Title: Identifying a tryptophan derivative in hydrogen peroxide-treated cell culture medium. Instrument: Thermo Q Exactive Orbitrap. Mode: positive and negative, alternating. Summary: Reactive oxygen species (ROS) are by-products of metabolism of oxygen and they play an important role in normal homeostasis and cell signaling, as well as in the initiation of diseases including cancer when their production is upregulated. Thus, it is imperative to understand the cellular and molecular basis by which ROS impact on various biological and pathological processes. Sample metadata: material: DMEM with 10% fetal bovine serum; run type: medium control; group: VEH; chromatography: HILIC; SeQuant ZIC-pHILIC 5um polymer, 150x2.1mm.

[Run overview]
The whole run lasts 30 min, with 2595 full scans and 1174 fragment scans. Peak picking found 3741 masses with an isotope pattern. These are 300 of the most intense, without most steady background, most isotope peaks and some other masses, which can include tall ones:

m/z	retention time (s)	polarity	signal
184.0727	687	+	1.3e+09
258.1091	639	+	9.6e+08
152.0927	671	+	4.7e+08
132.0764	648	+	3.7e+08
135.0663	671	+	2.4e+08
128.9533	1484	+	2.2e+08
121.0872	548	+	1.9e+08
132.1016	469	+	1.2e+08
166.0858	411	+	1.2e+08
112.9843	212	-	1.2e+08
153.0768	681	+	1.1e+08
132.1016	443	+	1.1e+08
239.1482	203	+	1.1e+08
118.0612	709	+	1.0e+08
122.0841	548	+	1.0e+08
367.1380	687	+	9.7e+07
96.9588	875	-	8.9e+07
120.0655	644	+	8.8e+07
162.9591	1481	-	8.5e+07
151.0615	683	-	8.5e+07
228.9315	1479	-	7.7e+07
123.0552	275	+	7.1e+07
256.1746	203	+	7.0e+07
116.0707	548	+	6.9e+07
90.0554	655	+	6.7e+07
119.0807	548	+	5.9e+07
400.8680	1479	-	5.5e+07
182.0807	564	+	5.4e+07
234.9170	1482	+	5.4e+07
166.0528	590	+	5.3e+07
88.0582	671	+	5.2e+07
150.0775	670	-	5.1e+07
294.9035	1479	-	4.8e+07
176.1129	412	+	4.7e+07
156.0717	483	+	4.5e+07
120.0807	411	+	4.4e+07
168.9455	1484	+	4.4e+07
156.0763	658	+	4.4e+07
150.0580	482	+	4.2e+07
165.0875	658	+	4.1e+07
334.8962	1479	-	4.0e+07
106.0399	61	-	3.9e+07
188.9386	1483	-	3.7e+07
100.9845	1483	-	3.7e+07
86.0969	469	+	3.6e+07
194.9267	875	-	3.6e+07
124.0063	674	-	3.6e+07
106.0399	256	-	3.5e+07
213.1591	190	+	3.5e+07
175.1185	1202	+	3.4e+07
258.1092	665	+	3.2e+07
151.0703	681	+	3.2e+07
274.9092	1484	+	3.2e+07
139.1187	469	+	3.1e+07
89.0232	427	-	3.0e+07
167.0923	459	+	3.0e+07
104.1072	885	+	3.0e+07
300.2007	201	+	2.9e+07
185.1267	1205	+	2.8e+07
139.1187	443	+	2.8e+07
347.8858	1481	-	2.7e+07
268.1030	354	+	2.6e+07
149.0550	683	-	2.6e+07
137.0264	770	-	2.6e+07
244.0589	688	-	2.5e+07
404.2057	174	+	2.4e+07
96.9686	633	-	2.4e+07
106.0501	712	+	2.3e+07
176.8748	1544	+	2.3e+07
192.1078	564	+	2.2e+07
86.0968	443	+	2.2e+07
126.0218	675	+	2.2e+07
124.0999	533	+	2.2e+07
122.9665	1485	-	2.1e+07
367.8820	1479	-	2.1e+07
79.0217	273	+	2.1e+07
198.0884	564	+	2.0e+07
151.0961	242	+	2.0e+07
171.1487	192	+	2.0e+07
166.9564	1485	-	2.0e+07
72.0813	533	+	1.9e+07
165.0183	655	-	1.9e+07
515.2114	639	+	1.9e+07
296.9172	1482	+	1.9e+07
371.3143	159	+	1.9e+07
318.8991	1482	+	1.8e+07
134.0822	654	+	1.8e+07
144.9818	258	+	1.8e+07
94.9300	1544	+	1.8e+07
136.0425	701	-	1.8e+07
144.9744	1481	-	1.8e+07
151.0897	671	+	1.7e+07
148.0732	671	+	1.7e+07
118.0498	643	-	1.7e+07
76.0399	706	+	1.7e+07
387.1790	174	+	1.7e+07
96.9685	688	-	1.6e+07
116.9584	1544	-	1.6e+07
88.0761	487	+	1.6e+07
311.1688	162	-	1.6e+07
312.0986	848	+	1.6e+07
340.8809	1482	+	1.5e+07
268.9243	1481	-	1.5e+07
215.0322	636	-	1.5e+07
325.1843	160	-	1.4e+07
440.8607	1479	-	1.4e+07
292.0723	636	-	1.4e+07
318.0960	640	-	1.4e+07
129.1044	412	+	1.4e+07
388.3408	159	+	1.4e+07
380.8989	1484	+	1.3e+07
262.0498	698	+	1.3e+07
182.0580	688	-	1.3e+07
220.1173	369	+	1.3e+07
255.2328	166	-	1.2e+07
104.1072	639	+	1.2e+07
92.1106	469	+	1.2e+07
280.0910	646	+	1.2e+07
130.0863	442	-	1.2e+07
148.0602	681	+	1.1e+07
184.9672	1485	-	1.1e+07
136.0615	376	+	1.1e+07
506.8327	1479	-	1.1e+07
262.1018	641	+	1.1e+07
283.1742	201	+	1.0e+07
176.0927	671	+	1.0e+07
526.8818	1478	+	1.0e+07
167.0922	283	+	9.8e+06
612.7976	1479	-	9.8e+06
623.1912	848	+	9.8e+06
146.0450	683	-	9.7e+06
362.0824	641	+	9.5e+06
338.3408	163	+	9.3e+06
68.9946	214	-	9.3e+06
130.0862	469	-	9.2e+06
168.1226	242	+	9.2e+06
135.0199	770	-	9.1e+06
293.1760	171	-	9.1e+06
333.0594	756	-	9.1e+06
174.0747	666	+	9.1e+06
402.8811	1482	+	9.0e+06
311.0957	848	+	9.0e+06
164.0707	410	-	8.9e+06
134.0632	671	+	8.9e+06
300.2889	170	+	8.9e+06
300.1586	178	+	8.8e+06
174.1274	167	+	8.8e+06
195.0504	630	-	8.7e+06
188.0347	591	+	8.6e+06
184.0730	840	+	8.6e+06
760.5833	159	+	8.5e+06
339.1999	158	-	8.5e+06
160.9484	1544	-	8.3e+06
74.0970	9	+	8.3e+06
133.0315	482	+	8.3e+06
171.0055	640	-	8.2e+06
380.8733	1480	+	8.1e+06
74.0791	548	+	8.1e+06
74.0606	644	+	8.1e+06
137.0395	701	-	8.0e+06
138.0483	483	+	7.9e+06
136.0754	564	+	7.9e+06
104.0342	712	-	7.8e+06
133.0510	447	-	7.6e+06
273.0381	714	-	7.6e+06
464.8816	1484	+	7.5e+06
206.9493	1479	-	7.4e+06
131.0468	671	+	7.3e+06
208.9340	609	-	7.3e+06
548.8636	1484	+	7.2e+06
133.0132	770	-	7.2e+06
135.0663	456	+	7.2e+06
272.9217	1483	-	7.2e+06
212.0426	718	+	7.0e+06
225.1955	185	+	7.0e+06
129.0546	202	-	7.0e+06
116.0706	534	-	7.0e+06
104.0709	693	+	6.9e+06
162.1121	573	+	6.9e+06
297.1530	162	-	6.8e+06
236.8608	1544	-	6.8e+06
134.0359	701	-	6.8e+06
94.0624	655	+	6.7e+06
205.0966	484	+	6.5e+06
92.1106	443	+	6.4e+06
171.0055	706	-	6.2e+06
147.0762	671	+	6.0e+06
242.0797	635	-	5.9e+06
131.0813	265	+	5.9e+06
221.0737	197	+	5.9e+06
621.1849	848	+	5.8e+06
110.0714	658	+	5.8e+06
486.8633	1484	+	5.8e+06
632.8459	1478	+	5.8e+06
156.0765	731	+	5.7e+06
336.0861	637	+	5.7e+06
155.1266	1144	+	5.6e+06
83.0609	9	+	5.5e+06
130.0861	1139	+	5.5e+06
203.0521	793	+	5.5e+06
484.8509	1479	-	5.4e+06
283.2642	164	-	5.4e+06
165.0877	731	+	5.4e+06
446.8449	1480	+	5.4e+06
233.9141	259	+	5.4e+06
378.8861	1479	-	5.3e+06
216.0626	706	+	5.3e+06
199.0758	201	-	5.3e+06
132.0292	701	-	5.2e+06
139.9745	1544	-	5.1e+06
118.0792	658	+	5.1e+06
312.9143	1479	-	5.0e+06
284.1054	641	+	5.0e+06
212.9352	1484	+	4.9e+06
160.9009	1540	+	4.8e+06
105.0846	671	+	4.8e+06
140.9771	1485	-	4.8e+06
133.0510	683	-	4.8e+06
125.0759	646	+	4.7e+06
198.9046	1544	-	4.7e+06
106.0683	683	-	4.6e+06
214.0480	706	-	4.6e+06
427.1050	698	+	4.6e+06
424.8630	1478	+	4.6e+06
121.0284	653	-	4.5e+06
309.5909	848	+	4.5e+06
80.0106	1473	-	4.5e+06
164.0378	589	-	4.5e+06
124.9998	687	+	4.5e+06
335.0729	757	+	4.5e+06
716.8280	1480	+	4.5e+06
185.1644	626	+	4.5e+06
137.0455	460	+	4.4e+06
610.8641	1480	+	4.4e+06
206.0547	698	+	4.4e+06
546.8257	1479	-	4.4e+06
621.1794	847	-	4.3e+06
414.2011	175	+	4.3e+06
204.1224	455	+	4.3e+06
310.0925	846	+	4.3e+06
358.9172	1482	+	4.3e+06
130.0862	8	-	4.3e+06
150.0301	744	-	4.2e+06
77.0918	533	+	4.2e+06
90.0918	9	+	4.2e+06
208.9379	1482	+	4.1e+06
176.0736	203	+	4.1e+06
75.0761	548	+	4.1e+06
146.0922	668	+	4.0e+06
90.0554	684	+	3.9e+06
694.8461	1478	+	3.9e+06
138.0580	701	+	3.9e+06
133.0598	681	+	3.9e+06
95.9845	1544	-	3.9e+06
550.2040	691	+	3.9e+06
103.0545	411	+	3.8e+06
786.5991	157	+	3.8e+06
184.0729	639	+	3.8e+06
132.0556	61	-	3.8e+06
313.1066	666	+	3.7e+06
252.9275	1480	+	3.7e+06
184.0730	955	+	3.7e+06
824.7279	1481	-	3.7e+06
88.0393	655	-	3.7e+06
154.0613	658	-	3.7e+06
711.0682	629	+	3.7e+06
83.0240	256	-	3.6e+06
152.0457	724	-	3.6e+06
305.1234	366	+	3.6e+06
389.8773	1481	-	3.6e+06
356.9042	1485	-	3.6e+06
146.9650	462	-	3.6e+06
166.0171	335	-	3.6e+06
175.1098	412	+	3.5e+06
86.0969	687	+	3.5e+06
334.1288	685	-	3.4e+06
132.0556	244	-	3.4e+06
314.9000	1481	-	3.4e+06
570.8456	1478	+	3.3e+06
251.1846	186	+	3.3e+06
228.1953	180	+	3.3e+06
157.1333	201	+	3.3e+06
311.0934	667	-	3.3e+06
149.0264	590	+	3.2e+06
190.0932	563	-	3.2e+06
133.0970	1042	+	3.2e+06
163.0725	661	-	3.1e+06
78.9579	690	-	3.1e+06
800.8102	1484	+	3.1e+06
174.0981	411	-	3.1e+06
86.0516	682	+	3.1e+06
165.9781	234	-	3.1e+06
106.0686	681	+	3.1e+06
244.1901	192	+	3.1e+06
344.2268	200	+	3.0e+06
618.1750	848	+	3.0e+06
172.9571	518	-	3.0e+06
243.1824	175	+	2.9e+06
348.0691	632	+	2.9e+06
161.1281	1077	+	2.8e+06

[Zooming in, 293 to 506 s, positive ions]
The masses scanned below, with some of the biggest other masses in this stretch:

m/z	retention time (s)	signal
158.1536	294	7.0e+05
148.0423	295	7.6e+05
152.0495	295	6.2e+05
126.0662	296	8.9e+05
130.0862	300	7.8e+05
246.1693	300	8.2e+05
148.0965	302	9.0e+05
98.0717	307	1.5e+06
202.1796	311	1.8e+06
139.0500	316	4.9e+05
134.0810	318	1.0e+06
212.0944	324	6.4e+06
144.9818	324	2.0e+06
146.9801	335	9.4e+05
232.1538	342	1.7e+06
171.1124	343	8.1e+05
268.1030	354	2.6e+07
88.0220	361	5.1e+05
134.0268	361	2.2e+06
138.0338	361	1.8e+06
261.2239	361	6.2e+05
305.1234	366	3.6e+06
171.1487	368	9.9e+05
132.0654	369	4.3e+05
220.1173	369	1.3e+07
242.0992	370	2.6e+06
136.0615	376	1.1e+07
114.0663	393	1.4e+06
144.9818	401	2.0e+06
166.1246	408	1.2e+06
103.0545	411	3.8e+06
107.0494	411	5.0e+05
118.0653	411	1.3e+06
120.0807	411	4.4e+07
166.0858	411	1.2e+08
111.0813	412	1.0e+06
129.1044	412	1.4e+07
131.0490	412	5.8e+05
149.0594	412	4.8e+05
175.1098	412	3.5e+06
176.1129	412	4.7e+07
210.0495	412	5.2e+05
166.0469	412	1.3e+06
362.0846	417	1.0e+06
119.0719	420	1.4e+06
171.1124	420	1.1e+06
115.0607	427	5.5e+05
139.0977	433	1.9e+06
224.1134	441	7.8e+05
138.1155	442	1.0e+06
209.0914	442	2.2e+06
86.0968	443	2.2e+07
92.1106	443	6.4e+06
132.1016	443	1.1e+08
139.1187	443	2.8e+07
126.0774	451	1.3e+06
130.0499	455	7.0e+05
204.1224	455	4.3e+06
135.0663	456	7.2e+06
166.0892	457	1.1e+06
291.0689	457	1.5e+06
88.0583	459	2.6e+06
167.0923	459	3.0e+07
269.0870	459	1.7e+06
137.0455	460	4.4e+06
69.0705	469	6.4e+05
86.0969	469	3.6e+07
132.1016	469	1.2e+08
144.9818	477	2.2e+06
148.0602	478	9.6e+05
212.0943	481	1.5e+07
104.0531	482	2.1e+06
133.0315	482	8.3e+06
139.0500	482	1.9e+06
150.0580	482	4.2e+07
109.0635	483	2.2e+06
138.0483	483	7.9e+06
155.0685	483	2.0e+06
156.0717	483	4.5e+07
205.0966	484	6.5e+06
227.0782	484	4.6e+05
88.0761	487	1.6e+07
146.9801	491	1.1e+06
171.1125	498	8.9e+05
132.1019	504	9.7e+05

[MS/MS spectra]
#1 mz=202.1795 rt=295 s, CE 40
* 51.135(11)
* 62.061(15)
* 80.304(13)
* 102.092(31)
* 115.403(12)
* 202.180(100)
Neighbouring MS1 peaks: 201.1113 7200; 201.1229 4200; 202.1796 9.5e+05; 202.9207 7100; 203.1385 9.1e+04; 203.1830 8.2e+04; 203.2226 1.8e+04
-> [M+H]+ of C11H23NO2; best candidate, uncertain: 4-Hydroxy-1-(2-hydroxyethyl)-2,2,6,6-tetramethylpiperidine, CC1(C)CC(O)CC(C)(C)N1CCO.
Candidates for C11H23NO2 [M+H]+, with the chance of each: 4-Hydroxy-1-(2-hydroxyethyl)-2,2,6,6-tetramethylpiperidine, CC1(C)CC(O)CC(C)(C)N1CCO, p=70% | none of these, p=30%
Fragment ions: 62.061 C2H8NO+ | 102.092 C5H12NO+ | 202.180 C11H24NO2+ precursor

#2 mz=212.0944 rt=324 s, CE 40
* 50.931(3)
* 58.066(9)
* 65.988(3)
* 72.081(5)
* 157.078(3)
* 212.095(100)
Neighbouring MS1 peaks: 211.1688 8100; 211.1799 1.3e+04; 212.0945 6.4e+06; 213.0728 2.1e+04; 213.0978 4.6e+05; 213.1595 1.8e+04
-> [M+H]+ of C7H17NO4S; best candidate, uncertain: C[N+](C)(CCO)CCCS(=O)(=O)[O-].
Candidates for C7H17NO4S [M+H]+, with the chance of each: C[N+](C)(CCO)CCCS(=O)(=O)[O-], p=66% | none of these, p=34%
Fragment ions: 58.066 C3H8N+ | 72.081 C4H10N+ | 212.095 C7H18NO4S+ precursor

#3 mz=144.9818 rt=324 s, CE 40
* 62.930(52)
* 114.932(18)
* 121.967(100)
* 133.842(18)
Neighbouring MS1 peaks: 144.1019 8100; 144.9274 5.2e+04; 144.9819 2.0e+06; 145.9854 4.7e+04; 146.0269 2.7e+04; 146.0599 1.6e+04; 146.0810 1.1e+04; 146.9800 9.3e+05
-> Reads as inorganic or metal-containing ion.

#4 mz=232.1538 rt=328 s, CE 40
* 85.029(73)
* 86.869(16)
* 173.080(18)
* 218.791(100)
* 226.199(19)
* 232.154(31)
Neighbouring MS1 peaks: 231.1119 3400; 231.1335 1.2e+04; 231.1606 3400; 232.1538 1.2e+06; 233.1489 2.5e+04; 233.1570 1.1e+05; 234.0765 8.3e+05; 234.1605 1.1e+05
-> Tentative composition C11H22NO4+. Some main peaks are unassigned, so the spectrum may be mixed.

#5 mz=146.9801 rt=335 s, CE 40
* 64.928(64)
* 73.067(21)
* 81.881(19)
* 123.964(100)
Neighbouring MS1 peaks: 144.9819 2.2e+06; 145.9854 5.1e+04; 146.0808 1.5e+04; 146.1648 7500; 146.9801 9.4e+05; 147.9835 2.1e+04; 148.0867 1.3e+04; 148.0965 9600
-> Reads as inorganic or metal-containing ion.

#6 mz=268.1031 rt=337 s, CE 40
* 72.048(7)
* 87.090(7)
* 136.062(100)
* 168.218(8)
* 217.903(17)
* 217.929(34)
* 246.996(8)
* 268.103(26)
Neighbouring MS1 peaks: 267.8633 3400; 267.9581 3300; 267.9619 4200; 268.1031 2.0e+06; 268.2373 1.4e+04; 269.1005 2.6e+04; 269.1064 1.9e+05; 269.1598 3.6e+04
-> Tentatively Adenosine, Nc1ncnc2c1ncn2C1OC(CO)C(O)C1O or a related isomer (C10H13N5O4, [M+H]+). A better scan would help confirm this.
Candidates for C10H13N5O4 [M+H]+, with the chance of each: Adenosine, Nc1ncnc2c1ncn2C1OC(CO)C(O)C1O, p=25% | none of these, p=75%
Fragment ions: 136.062 C5H6N5+ | 268.103 C10H14N5O4+ precursor

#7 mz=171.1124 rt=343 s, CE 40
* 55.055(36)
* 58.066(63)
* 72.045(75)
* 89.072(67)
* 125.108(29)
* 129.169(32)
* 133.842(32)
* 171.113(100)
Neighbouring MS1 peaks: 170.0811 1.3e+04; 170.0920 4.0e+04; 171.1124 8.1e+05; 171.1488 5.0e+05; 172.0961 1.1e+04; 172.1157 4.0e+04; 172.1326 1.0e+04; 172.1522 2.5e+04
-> Composition C8H15N2O2+; not identified further.
Fragment ions: 55.055 C4H7+ | 58.066 C3H8N+ | 72.045 C3H6NO+ (C5H9NO lost) | 89.072 C3H9N2O+ (C5H6O lost) | 125.108 C7H13N2+ (CH2O2 lost) | 171.113 C8H15N2O2+ precursor

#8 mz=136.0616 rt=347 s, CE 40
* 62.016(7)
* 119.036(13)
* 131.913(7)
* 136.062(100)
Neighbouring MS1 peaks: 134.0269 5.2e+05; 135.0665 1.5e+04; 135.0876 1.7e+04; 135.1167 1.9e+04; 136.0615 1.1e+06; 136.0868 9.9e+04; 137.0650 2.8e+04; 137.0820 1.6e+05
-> Composition C5H6N5+; not identified further. A better scan would help confirm this.

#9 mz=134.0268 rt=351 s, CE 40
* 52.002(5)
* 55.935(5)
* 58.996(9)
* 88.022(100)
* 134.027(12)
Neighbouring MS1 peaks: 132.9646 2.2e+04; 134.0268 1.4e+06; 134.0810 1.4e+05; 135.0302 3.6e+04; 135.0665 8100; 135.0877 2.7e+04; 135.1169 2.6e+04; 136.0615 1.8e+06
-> C4H8NO2S+; most likely C4H7NO2S as [M+H]+. No structure assigned. Class: Carboxylic acids and derivatives.
Candidates for C4H7NO2S [M+H]+, with the chance of each: Thiazolidine-4-carboxylic acid, O=C(O)C1CSCN1, p=44% | 1,3-thiazolidine-2-carboxylic acid, O=C(O)C1NCCS1, p=7% | none of these, p=49%
Fragment ions: 58.996 C2H3S+ (C2H5NO2 lost) | 88.022 C3H6NS+ (CH2O2 lost) | 134.027 C4H8NO2S+ precursor

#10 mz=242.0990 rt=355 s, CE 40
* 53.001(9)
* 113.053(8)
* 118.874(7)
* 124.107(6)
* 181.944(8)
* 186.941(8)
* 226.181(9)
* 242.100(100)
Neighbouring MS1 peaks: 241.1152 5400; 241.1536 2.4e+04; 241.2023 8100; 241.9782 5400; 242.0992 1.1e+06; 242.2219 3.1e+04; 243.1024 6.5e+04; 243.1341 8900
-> Tentative composition C9H17NNaO5+. Another ion of the same compound would help confirm this.

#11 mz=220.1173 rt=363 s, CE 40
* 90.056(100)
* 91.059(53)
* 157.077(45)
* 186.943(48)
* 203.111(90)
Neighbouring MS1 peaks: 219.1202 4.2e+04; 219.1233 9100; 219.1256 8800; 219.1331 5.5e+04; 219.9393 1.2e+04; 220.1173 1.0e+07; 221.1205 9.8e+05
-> C9H18NO5+; most likely C9H17NO5 as [M+H]+. No structure assigned.

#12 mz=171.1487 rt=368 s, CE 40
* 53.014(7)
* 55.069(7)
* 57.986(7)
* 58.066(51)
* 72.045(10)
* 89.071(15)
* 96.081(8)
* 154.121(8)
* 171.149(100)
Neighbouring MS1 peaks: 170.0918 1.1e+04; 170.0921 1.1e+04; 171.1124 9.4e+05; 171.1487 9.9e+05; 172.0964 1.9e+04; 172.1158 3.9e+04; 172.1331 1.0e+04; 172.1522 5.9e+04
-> C9H19N2O+; most likely C9H18N2O as [M+H]+. No structure assigned. The spectrum may be mixed.
Candidates for C9H18N2O [M+H]+, with the chance of each: CC1(C)CC(=NO)CC(C)(C)N1, p=6% | 6-amino-N-cyclopropylhexanamide, NCCCCCC(=O)NC1CC1, p=4% | none of these, p=90%
Fragment ions: 53.014 C2HN2+ | 58.066 C3H8N+ | 72.045 C3H6NO+ (C6H13N lost) | 89.071 C3H9N2O+ (C6H10 lost) | 96.081 C6H10N+ (C3H9NO lost) | 171.149 C9H19N2O+ precursor

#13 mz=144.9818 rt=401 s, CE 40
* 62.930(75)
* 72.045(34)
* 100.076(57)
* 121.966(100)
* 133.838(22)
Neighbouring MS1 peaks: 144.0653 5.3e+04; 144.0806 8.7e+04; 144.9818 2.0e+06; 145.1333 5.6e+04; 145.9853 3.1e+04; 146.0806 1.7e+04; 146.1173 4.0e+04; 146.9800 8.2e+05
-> Reads as inorganic or metal-containing ion.

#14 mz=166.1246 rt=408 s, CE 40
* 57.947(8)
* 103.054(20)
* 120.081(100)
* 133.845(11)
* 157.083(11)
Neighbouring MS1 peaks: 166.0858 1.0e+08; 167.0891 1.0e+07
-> No confident formula. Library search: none. The spectrum may be mixed.

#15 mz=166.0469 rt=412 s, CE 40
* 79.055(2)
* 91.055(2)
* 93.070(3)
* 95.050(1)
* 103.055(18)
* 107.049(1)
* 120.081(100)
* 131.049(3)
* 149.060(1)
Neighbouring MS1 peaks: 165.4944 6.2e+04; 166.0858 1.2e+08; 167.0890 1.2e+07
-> No confident formula. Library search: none. The spectrum may be mixed.

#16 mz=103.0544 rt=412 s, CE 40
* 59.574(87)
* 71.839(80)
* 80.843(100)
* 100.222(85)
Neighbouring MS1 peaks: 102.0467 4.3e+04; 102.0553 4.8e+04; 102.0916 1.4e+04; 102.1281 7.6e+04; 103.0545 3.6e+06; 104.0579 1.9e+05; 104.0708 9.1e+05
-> Tentative composition C8H7+. May be an in-source fragment. Some main peaks are unassigned, so the spectrum may be mixed.

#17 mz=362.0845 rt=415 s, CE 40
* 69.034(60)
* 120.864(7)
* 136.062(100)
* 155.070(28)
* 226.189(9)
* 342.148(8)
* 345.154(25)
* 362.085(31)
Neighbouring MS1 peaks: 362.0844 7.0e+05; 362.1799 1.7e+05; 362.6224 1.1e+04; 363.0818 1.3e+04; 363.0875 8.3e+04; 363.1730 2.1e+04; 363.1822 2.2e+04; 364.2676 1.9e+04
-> No confident formula. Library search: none.

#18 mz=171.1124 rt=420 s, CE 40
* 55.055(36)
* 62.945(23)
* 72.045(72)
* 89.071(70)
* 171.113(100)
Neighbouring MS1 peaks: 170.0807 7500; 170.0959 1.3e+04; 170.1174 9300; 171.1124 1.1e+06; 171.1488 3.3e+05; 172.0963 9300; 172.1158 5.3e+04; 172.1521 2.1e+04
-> Composition C8H15N2O2+; not identified further.
Fragment ions: 55.055 C4H7+ | 72.045 C3H6NO+ (C5H9NO lost) | 89.071 C3H9N2O+ (C5H6O lost) | 171.113 C8H15N2O2+ precursor

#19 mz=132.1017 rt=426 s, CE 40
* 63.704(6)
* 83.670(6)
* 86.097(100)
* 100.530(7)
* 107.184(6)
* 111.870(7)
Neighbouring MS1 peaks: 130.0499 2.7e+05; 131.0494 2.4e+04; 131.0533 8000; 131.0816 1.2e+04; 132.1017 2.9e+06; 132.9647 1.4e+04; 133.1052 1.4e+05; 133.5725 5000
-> C6H14NO2+; most likely C6H13NO2 as [M+H]+. No structure assigned. Class: Carboxylic acids and derivatives. A better scan would help confirm this.
Candidates for C6H13NO2 [M+H]+, with the chance of each: Leucine, CC(C)CC(N)C(=O)O, p=25% | none of these, p=75%
Fragment ions: 86.097 C5H12N+ (CH2O2 lost)

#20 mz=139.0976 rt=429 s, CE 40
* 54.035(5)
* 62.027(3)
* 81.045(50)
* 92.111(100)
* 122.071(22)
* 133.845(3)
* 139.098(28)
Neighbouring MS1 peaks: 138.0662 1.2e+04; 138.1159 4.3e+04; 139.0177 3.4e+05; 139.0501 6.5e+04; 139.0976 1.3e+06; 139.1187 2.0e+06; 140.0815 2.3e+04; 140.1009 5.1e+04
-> Composition C6H11N4+; not identified further. Some main peaks are unassigned, so the spectrum may be mixed. The spectrum may be mixed.

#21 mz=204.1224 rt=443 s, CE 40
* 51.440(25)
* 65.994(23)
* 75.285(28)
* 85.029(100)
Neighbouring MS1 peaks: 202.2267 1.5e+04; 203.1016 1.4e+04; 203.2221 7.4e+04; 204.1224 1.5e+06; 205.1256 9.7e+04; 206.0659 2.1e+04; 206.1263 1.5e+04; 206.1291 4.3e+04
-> Composition C9H18NO4+; not identified further. A better scan would help confirm this.
Fragment ions: 85.029 C4H5O2+

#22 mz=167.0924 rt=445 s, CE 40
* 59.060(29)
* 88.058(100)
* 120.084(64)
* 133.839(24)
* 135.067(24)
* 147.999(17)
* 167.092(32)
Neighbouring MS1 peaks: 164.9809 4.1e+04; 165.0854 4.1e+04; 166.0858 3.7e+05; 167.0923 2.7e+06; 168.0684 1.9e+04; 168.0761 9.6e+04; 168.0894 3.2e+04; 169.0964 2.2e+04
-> Losses from the precursor: CH4O to 135.067. No confident formula. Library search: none.

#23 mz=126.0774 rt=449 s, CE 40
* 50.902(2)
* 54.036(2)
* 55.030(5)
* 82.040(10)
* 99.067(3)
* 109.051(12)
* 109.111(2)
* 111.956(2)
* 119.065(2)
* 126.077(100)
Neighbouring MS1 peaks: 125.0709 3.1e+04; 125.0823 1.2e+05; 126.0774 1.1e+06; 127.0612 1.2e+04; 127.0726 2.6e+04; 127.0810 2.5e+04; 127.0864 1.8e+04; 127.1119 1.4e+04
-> [M+H]+ of C4H7N5; best candidate, uncertain: pyrimidine-4,5,6-triamine, Nc1ncnc(N)c1N.
Candidates for C4H7N5 [M+H]+, with the chance of each: pyrimidine-4,5,6-triamine, Nc1ncnc(N)c1N, p=52% | none of these, p=48%
Fragment ions: 55.030 C2H3N2+ (C2H5N3 lost) | 82.040 C3H4N3+ (CH4N2 lost) | 109.051 C4H5N4+ (NH3 lost) | 126.077 C4H8N5+ precursor

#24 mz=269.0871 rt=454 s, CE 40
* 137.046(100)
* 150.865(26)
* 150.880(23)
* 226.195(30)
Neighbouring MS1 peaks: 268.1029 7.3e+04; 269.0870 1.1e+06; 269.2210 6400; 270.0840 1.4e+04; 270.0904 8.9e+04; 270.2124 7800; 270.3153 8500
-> Tentative composition C10H13N4O5+.
Candidates for C10H12N4O5 [M+H]+, with the chance of each: Inosine, O=c1nc[nH]c2c1ncn2C1OC(CO)C(O)C1O, p=32% | none of these, p=68%
Fragment ions: 137.046 C5H5N4O+

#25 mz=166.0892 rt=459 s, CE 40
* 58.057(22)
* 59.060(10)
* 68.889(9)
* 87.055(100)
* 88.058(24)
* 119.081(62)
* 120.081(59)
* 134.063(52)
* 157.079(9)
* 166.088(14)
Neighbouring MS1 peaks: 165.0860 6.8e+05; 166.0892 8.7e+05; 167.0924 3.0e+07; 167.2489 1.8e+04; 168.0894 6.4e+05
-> Losses from the precursor: CH4O to 134.063. No confident formula. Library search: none.

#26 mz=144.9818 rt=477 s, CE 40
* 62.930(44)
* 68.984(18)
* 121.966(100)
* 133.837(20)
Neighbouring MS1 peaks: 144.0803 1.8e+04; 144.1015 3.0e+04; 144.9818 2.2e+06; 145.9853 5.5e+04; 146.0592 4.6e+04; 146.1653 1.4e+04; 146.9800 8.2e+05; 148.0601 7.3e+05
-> Reads as inorganic or metal-containing ion.

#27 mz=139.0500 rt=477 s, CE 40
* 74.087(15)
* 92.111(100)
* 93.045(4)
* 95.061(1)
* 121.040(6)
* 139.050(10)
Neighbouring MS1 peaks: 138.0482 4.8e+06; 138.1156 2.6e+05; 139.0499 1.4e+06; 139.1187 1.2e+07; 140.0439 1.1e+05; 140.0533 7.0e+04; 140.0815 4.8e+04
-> Composition C6H7N2O2+; not identified further. Some main peaks are unassigned, so the spectrum may be mixed. The spectrum may be mixed.

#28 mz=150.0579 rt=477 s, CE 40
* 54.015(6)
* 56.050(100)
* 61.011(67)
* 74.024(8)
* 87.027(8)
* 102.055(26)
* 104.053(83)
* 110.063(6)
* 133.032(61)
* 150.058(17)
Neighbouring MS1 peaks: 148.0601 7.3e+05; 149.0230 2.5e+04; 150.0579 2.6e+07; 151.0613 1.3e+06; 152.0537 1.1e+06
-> Methionine, C5H11NO2S, [M+H]+, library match (level 2). SMILES CSCCC(N)C(=O)O. Belongs to Carboxylic acids and derivatives.
Fragment ions: 56.050 C3H6N+ (C2H6O2S lost) | 61.011 C2H5S+ (C3H7NO2 lost) | 74.024 C2H4NO2+ (C3H8S lost) | 87.027 C4H7S+ (CH5NO2 lost) | 102.055 C4H8NO2+ (CH4S lost) | 104.053 C4H10NS+ (CH2O2 lost) | 133.032 C5H9O2S+ (NH3 lost) | 150.058 C5H12NO2S+ precursor

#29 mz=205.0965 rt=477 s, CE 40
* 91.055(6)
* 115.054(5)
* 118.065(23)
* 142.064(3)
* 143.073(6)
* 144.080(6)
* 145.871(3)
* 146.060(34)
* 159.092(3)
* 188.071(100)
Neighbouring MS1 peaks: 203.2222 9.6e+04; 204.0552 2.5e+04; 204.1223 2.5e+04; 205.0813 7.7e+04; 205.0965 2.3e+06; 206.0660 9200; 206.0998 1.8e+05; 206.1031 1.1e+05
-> [M+H]+ of C11H12N2O2, probably Tryptophan, NC(Cc1c[nH]c2ccccc12)C(=O)O. Class: Indoles and derivatives.
Candidates for C11H12N2O2 [M+H]+, with the chance of each: Tryptophan, NC(Cc1c[nH]c2ccccc12)C(=O)O, p=82% | none of these, p=18%
Fragment ions: 91.055 C7H7+ | 115.054 C9H7+ (C2H6N2O2 lost) | 118.065 C8H8N+ (C3H5NO2 lost) | 146.060 C9H8NO+ (C2H5NO lost) | 188.071 C11H10NO2+ (NH3 lost)

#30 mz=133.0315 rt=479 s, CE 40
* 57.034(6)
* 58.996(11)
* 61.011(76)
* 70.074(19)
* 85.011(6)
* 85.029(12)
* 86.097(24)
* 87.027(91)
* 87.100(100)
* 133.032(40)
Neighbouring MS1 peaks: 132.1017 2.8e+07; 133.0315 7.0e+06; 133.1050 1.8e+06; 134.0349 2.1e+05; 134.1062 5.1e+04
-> Appears at about the same time as scan 28, and together they fit one molecule, C5H11NO2S, as [M+H]+ there and [M+H-NH3]+ here. Going by this scan only: Losses from the precursor: CH2O2 to 87.027, CH4S to 85.029. No confident formula. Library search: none.

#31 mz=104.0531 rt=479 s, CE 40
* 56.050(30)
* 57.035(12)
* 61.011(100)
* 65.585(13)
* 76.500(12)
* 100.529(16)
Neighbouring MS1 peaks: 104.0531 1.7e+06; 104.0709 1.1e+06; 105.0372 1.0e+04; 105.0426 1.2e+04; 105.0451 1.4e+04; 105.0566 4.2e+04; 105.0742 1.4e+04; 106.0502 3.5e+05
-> Elutes with scan 28, whose fragments include this mass, so it may be a piece broken off in the ion source. From this scan alone: C4H10NS+; most likely C4H9NS as [M+H]+. No structure assigned. A better scan would help confirm this.
Candidates for C4H9NS [M+H]+, with the chance of each: CSCCC=N (in silico), p=15% | 1-(methylsulfanylmethyl)aziridine, CSCN1CC1, p=9% | N-(methylsulfanylmethyl)ethenamine, C=CNCSC, p=5% | none of these, p=71%
Fragment ions: 56.050 C3H6N+ (CH4S lost) | 61.011 C2H5S+ (C2H5N lost)

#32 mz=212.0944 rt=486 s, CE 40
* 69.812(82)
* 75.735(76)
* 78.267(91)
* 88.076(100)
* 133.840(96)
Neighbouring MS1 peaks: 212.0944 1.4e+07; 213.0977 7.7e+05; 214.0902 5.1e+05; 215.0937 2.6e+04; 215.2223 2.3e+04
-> Composition C7H18NO4S+; not identified further. A better scan would help confirm this. Some main peaks are unassigned, so the spectrum may be mixed.

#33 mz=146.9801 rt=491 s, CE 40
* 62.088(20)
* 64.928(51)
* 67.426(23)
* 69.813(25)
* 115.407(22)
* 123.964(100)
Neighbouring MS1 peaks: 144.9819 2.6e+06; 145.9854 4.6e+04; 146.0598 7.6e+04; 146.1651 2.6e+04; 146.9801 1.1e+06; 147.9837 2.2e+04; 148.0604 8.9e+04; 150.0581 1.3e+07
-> Reads as inorganic or metal-containing ion. A better scan would help confirm this.

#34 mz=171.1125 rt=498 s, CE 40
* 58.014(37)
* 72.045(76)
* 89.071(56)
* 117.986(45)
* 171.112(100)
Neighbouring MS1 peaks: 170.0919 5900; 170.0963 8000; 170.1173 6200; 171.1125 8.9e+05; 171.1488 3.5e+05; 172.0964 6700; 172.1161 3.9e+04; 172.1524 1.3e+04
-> Composition C8H15N2O2+; not identified further.
Fragment ions: 72.045 C3H6NO+ (C5H9NO lost) | 89.071 C3H9N2O+ (C5H6O lost) | 171.112 C8H15N2O2+ precursor

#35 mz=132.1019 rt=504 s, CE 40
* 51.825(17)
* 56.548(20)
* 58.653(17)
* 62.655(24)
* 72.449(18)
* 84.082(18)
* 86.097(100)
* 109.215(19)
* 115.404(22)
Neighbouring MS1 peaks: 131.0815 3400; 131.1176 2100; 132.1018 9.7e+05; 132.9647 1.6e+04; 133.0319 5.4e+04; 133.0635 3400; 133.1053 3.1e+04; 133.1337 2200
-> Composition C6H14NO2+; not identified further. A better scan would help confirm this. Some main peaks are unassigned, so the spectrum may be mixed.

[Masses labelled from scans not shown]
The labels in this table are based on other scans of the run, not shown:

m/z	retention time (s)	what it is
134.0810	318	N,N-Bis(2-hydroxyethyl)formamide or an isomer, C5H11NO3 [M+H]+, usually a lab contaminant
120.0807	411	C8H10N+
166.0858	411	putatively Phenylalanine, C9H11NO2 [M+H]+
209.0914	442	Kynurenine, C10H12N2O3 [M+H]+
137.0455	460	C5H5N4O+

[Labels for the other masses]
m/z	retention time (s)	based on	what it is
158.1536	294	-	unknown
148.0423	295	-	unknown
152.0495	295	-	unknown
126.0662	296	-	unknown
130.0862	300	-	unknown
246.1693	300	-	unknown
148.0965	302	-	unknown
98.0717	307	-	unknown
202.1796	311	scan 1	tentatively 4-Hydroxy-1-(2-hydroxyethyl)-2,2,6,6-tetramethylpiperidine, C11H23NO2 [M+H]+, usually a lab contaminant
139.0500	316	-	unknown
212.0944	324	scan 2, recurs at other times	tentatively C[N+](C)(CCO)CCCS(=O)(=O)[O-], C7H17NO4S [M+H]+, usually a lab contaminant (perhaps background, or a peak's tail)
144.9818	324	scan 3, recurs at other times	probably an inorganic or metal-containing ion (perhaps background, or a peak's tail)
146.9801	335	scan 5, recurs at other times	probably an inorganic or metal-containing ion (perhaps background, or a peak's tail)
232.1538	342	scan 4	tentatively C11H22NO4+ (the spectrum may be mixed)
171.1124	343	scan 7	C8H15N2O2+
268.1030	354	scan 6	tentatively Adenosine or an isomer, C10H13N5O4 [M+H]+
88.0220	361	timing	probably an in-source fragment of the molecule that gives 134.0268 (C4H7NO2S)
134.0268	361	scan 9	probably C4H7NO2S [M+H]+
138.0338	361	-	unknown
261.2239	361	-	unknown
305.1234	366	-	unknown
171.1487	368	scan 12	probably C9H18N2O [M+H]+ (the spectrum may be mixed)
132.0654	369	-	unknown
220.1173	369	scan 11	probably C9H17NO5 [M+H]+
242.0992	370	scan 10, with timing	probably [M+Na]+ of the molecule that gives 220.1173 (C9H17NO5)
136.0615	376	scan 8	probably C5H6N5+
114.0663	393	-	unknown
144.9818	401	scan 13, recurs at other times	probably an inorganic or metal-containing ion (perhaps background, or a peak's tail)
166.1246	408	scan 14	unknown
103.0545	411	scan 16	tentatively C8H7+ (the spectrum may be mixed)
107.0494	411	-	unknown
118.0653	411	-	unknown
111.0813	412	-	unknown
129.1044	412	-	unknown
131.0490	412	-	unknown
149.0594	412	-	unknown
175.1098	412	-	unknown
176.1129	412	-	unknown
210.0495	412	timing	probably [M+2Na-H]+ of the molecule that gives 166.0858 (putatively Phenylalanine)
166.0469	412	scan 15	unknown
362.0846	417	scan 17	unknown
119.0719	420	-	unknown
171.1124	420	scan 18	C8H15N2O2+
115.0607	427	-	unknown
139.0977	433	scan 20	probably C6H11N4+ (the spectrum may be mixed)
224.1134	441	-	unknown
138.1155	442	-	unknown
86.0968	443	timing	probably an in-source fragment of the molecule that gives 132.1016 (C6H13NO2)
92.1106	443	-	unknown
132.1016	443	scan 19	probably C6H13NO2 [M+H]+
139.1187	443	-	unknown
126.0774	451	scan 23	tentatively pyrimidine-4,5,6-triamine, C4H7N5 [M+H]+
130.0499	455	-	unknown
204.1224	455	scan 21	probably C9H18NO4+
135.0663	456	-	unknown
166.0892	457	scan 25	unknown
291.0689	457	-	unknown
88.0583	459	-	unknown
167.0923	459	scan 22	unknown
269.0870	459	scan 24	tentatively C10H13N4O5+
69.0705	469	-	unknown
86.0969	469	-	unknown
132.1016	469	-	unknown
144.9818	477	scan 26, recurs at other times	probably an inorganic or metal-containing ion (perhaps background, or a peak's tail)
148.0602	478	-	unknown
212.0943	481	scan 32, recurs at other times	probably C7H18NO4S+ (the spectrum may be mixed) (perhaps background, or a peak's tail)
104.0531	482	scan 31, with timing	C4H10NS+, probably an in-source fragment of the molecule that gives 150.0580 (putatively Methionine)
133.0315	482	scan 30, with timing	probably [M+H-NH3]+ of the molecule that gives 150.0580 (putatively Methionine)
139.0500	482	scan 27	probably C6H7N2O2+ (the spectrum may be mixed)
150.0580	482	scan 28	putatively Methionine, C5H11NO2S [M+H]+
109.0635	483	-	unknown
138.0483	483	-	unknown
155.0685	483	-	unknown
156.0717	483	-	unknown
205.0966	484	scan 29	likely Tryptophan, C11H12N2O2 [M+H]+
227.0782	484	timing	probably [M+Na]+ of the molecule that gives 205.0966 (likely Tryptophan)
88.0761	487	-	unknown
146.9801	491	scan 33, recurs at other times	probably an inorganic or metal-containing ion (perhaps background, or a peak's tail)
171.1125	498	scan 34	C8H15N2O2+
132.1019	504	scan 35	probably C6H14NO2+ (the spectrum may be mixed)

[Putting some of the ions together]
- At 361 s, 2 masses probably come from one molecule, C4H7NO2S: 134.0268 [M+H]+ and 88.0220 fragment.
- At 369 s, 2 masses probably come from one molecule, C9H17NO5: 220.1173 [M+H]+ and 242.0992 [M+Na]+.
- At 411 s, 2 masses probably come from one molecule, putatively Phenylalanine (C9H11NO2): 166.0858 [M+H]+ and 210.0495 [M+2Na-H]+.
- At 443 s, 2 masses probably come from one molecule, C6H13NO2: 132.1016 [M+H]+ and 86.0968 fragment.
- At 482 s, 3 masses probably come from one molecule, putatively Methionine (C5H11NO2S): 150.0580 [M+H]+, 133.0315 [M+H-NH3]+ and 104.0531 fragment.
- At 484 s, 2 masses probably come from one molecule, likely Tryptophan (C11H12N2O2): 205.0966 [M+H]+ and 227.0782 [M+Na]+.